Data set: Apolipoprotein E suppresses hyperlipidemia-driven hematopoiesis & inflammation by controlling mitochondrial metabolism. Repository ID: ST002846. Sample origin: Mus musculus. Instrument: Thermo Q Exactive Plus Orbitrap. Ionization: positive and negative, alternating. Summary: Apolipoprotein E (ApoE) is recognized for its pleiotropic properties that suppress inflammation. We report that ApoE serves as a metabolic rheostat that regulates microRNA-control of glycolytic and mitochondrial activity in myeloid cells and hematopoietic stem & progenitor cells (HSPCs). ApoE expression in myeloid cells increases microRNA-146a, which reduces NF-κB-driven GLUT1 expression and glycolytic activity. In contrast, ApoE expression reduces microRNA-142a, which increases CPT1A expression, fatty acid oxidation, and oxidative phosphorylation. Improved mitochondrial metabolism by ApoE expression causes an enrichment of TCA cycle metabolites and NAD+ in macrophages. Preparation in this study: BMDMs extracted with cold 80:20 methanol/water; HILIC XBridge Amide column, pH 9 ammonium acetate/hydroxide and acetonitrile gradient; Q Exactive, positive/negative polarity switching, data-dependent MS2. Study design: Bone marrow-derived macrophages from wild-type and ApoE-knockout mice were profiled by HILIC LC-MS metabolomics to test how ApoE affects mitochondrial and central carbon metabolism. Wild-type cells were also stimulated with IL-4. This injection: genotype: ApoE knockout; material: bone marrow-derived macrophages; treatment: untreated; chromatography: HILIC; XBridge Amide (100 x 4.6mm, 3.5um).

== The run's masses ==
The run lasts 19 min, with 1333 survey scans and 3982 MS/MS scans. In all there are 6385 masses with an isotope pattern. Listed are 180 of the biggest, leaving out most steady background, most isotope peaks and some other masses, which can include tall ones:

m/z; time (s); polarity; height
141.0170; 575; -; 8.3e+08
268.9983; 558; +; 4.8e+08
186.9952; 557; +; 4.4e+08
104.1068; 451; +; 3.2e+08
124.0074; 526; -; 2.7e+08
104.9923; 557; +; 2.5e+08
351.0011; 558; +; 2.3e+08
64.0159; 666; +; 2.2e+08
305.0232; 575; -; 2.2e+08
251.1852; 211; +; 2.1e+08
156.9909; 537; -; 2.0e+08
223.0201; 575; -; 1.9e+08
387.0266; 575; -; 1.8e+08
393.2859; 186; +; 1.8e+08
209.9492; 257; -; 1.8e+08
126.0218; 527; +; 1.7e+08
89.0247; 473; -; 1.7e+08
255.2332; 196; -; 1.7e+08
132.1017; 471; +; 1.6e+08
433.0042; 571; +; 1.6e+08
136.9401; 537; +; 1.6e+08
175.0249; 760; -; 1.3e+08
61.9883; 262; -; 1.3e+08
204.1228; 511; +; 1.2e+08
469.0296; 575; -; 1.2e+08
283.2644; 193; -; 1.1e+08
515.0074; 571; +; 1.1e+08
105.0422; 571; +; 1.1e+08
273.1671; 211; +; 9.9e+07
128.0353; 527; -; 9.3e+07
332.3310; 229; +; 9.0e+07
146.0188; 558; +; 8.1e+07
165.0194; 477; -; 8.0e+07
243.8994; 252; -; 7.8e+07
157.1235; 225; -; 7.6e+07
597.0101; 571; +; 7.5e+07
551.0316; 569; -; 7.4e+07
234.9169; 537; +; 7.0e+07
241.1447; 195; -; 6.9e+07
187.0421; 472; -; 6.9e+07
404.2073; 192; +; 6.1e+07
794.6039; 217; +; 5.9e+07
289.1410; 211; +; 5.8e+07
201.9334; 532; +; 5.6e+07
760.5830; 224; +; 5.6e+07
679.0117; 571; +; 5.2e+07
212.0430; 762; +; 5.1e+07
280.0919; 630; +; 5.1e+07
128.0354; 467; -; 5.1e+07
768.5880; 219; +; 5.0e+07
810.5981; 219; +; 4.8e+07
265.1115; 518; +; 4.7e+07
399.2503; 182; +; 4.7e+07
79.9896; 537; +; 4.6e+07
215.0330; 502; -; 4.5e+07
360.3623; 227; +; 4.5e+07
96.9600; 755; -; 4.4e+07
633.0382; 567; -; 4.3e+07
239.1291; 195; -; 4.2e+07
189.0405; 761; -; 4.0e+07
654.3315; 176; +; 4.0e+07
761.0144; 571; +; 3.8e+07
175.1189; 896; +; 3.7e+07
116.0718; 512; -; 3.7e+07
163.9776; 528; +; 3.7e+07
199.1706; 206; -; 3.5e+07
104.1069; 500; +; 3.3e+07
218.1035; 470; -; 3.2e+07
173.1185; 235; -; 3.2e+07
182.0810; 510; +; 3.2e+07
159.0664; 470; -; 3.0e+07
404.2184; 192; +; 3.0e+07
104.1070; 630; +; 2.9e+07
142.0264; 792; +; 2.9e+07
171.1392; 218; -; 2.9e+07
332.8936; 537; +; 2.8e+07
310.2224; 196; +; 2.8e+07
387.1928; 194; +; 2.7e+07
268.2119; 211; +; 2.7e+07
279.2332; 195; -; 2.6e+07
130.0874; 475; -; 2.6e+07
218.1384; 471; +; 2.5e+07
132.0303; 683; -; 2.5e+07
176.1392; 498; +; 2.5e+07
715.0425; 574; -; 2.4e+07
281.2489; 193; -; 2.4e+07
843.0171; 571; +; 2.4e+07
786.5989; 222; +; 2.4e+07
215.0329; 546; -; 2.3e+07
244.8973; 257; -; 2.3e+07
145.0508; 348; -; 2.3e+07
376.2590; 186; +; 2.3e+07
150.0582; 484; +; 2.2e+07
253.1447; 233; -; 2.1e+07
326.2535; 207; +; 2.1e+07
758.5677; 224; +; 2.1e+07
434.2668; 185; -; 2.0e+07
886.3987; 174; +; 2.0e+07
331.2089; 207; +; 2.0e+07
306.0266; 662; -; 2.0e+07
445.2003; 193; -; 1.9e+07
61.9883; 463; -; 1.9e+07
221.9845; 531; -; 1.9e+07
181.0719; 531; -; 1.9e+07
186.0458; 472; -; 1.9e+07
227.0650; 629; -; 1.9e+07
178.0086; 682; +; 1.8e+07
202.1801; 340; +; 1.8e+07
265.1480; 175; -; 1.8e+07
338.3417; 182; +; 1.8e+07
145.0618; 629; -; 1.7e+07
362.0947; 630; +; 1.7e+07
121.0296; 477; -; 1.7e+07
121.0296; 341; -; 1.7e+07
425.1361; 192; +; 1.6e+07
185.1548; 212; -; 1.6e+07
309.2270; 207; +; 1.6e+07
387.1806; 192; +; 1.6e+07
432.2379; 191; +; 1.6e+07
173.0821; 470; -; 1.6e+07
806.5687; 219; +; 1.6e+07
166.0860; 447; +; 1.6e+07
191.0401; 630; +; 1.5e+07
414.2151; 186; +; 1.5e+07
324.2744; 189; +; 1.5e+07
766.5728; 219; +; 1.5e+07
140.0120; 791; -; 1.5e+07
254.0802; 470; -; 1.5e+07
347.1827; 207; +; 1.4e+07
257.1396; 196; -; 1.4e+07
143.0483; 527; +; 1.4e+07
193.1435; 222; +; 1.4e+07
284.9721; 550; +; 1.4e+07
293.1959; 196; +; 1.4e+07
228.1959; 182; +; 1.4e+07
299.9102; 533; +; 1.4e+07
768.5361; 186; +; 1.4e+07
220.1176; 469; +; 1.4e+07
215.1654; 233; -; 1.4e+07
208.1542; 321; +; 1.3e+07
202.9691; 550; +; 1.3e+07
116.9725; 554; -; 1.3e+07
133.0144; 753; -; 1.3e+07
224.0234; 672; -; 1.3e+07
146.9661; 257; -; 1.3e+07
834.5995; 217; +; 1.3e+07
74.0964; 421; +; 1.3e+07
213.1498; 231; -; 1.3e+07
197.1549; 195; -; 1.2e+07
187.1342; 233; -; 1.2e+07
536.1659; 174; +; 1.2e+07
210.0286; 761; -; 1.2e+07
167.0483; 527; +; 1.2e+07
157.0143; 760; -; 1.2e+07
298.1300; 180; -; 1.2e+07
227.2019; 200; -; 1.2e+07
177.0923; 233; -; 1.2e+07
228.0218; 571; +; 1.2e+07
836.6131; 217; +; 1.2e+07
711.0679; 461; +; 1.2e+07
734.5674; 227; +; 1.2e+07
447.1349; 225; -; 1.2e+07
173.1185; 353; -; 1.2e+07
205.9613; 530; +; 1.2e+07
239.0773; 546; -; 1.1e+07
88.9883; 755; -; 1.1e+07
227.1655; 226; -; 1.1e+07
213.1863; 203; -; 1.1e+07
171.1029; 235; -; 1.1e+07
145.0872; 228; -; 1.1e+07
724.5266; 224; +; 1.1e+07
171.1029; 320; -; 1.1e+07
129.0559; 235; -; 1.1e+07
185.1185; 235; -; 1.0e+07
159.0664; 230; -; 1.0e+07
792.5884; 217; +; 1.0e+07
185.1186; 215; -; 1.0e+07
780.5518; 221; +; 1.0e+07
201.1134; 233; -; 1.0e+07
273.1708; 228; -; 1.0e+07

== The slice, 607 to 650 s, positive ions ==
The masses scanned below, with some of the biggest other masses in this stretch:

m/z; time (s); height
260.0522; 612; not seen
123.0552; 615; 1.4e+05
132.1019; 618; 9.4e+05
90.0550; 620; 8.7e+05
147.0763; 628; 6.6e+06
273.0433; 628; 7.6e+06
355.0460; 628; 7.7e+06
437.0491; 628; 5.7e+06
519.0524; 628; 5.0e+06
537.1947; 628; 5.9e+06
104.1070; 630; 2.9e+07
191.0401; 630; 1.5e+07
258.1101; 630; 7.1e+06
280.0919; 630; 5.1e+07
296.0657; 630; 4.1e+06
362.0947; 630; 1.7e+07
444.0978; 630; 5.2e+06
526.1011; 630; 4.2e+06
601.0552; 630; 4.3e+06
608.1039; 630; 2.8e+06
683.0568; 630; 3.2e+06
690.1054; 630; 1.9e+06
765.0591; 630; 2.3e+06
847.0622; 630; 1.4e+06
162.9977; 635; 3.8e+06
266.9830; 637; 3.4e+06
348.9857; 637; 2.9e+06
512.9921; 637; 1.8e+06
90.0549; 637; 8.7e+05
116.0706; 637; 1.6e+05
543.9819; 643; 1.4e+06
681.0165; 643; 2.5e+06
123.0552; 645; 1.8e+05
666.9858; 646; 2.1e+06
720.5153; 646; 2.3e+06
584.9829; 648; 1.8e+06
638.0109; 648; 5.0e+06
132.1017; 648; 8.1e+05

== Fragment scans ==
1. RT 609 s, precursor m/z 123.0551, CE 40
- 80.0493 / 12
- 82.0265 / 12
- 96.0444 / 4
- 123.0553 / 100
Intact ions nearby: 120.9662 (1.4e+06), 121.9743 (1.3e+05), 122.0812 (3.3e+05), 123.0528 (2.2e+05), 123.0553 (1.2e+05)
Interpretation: Tentative composition C6H7N2O+.
Peaks: 123.0553 C6H7N2O+ precursor | 96.0444 C5H6NO+ (HCN lost) | 80.0493 C5H6N+ (HNCO lost)

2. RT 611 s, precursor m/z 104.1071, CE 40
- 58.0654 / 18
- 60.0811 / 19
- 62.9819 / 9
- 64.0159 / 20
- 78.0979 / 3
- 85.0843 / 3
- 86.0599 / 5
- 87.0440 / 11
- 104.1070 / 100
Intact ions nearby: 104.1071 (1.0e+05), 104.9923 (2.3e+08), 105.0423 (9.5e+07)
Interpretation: Tentatively Choline, C[N+](C)(C)CCO (C5H14NO, [M]+). The spectrum may be mixed.

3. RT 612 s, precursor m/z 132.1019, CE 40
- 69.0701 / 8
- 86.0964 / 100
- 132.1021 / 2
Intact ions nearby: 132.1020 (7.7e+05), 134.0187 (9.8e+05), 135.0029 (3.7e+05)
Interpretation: [M+H]+ of C6H13NO2; a weak lead is Leucine, CC(C)CC(N)C(=O)O or something close to it. Likely class: Carboxylic acids and derivatives.
Peaks: 132.1021 C6H14NO2+ precursor | 86.0964 C5H12N+ (CH2O2 lost) | 69.0701 C5H9+ (CH5NO2 lost)
Possible structures for C6H13NO2 [M+H]+ (probability): Leucine, CC(C)CC(N)C(=O)O 0.27 | Isoleucine, CCC(C)C(N)C(=O)O 0.10 | other 0.63

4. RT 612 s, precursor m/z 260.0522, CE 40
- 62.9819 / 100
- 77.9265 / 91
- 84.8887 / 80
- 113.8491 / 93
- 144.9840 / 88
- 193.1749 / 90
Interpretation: Likely inorganic or metal-containing ion.

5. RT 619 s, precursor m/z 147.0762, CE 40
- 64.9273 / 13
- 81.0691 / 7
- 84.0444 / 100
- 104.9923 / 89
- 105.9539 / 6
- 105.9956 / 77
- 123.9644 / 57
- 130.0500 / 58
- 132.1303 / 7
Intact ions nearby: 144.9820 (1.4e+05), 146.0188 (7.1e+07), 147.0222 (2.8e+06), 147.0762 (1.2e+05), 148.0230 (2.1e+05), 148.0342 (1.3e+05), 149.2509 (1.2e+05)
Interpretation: Tentatively Glutamine, NC(=O)CCC(N)C(=O)O (C5H10N2O3, [M+H]+). Some main peaks are unassigned, so the spectrum may be mixed. The spectrum may be mixed.

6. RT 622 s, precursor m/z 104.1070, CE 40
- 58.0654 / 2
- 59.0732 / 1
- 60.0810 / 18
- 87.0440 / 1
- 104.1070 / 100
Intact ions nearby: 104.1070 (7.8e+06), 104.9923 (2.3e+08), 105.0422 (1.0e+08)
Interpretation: [M]+ of C5H14NO; a weak lead is Choline, C[N+](C)(C)CCO or something close to it. Likely class: Organonitrogen compounds.
Peaks: 104.1070 C5H14NO+ precursor | 60.0810 C3H10N+ (C2H4O lost) | 58.0654 C3H8N+ (C2H6O lost)
Possible structures for C5H14NO [M]+ (probability): Choline, C[N+](C)(C)CCO 0.47 | other 0.53

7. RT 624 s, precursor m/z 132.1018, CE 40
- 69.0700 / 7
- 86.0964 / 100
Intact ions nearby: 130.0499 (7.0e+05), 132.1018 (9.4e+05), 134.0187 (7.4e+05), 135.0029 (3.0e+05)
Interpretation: [M+H]+ of C6H13NO2; a weak lead is Isoleucine, CCC(C)C(N)C(=O)O or something close to it. Likely class: Carboxylic acids and derivatives.
Peaks: 86.0964 C5H12N+ (CH2O2 lost) | 69.0700 C5H9+ (CH5NO2 lost)
Possible structures for C6H13NO2 [M+H]+ (probability): Isoleucine, CCC(C)C(N)C(=O)O 0.26 | Leucine, CC(C)CC(N)C(=O)O 0.09 | Norleucine, CCCCC(N)C(=O)O 0.03 | other 0.62

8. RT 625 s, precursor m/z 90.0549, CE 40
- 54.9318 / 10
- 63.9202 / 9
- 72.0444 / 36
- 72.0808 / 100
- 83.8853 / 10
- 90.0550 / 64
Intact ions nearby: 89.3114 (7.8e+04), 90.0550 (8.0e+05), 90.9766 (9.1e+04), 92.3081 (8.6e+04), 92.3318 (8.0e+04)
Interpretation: Likely formula C3H7NO2 ([M+H]+, ion C3H8NO2+).

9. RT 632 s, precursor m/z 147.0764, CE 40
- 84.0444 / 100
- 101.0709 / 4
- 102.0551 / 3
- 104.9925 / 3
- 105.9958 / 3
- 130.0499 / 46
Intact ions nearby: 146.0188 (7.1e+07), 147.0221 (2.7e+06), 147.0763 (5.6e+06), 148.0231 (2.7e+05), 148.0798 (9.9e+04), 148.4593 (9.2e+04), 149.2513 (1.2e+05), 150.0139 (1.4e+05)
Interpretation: Best structure, with high confidence: Glutamine, NC(=O)CCC(N)C(=O)O (C5H10N2O3, [M+H]+). Likely class: Carboxylic acids and derivatives.
Peaks: 130.0499 C5H8NO3+ (NH3 lost) | 84.0444 C4H6NO+ (CH5NO2 lost)
Possible structures for C5H10N2O3 [M+H]+ (probability): Glutamine, NC(=O)CCC(N)C(=O)O 0.91 | other 0.09

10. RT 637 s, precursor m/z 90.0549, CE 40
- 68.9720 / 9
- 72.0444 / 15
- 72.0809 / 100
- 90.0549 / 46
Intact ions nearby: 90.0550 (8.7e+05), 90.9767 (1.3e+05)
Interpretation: Likely formula C3H7NO2 ([M+H]+, ion C3H8NO2+).

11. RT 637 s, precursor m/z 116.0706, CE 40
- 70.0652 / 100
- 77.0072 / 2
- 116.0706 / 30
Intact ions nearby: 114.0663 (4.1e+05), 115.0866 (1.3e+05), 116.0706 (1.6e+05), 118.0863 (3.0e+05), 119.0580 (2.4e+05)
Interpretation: Likely formula C5H9NO2 ([M+H]+, ion C5H10NO2+). Likely class: Carboxylic acids and derivatives.
Peaks: 116.0706 C5H10NO2+ precursor | 70.0652 C4H8N+ (CH2O2 lost)
Possible structures for C5H9NO2 [M+H]+ (probability): Proline, O=C(O)C1CCCN1 0.36 | Allylglycine, C=CCC(N)C(=O)O 0.05 | other 0.59

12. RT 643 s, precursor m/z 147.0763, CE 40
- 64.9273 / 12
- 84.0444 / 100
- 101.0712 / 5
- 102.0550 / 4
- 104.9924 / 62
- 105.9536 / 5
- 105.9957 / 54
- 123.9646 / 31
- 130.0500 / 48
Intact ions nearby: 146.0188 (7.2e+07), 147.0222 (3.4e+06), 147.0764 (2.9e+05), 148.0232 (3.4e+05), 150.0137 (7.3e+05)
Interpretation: Tentatively Glutamine, NC(=O)CCC(N)C(=O)O (C5H10N2O3, [M+H]+). Some main peaks are unassigned, so the spectrum may be mixed. The spectrum may be mixed.

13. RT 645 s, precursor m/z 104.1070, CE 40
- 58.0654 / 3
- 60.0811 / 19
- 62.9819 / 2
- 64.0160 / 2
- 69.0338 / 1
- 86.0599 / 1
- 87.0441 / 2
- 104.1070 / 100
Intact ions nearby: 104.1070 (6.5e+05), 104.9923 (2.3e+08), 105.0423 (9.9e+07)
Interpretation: [M]+ of C5H14NO; a weak lead is Choline, C[N+](C)(C)CCO or something close to it. Likely class: Organonitrogen compounds.
Peaks: 104.1070 C5H14NO+ precursor | 60.0811 C3H10N+ (C2H4O lost) | 58.0654 C3H8N+ (C2H6O lost)
Possible structures for C5H14NO [M]+ (probability): Choline, C[N+](C)(C)CCO 0.46 | other 0.54

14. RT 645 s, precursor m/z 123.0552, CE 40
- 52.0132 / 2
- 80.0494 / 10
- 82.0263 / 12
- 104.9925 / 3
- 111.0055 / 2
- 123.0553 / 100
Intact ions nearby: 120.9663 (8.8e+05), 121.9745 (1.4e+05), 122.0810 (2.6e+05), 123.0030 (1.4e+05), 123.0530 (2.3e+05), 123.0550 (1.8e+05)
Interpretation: Tentative composition C6H7N2O+. The spectrum may be mixed.

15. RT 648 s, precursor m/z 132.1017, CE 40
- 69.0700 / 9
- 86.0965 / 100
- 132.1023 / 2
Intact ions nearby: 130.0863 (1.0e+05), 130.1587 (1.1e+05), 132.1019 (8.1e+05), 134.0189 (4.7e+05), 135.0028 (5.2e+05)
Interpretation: [M+H]+ of C6H13NO2; a weak lead is Isoleucine, CCC(C)C(N)C(=O)O or something close to it. Likely class: Carboxylic acids and derivatives.
Peaks: 132.1023 C6H14NO2+ precursor | 86.0965 C5H12N+ (CH2O2 lost) | 69.0700 C5H9+ (CH5NO2 lost)
Possible structures for C6H13NO2 [M+H]+ (probability): Isoleucine, CCC(C)C(N)C(=O)O 0.26 | Leucine, CC(C)CC(N)C(=O)O 0.09 | Norleucine, CCCCC(N)C(=O)O 0.03 | other 0.62

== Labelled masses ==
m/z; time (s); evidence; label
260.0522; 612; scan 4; probably an inorganic or metal-containing ion (not in the survey scan, so doubtful)
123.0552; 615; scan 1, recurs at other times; tentatively C6H7N2O+ (perhaps background, or a peak's tail)
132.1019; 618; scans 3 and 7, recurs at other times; tentatively Leucine or an isomer, C6H13NO2 [M+H]+ (perhaps background, or a peak's tail)
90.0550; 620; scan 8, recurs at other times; probably C3H7NO2 [M+H]+ (perhaps background, or a peak's tail)
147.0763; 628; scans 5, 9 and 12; Glutamine, C5H10N2O3 [M+H]+
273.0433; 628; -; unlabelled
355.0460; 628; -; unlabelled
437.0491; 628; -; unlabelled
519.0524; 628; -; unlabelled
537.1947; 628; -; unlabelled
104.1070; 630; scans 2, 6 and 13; tentatively Choline, C5H14NO [M]+ (the spectrum may be mixed)
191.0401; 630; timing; probably [M+2Na-H]+ of the molecule that gives 147.0763 (Glutamine)
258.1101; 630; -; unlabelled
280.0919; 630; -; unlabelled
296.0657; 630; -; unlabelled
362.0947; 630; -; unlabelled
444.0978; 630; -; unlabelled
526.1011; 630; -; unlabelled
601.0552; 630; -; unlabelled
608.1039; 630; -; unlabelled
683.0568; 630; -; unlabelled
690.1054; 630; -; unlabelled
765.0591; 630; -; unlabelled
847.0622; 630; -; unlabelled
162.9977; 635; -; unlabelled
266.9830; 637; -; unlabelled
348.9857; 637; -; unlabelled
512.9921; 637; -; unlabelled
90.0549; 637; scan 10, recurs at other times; probably C3H7NO2 [M+H]+ (perhaps background, or a peak's tail)
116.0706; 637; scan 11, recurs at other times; probably C5H9NO2 [M+H]+ (perhaps background, or a peak's tail)
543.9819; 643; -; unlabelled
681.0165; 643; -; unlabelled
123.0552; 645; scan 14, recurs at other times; tentatively C6H7N2O+ (the spectrum may be mixed) (perhaps background, or a peak's tail)
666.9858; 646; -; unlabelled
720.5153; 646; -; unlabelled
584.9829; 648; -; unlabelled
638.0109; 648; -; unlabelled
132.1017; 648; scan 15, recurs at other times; tentatively Isoleucine or an isomer, C6H13NO2 [M+H]+ (perhaps background, or a peak's tail)

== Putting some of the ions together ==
- At 628 s, 2 masses probably come from one molecule, Glutamine (C5H10N2O3): 147.0763 [M+H]+ and 191.0401 [M+2Na-H]+.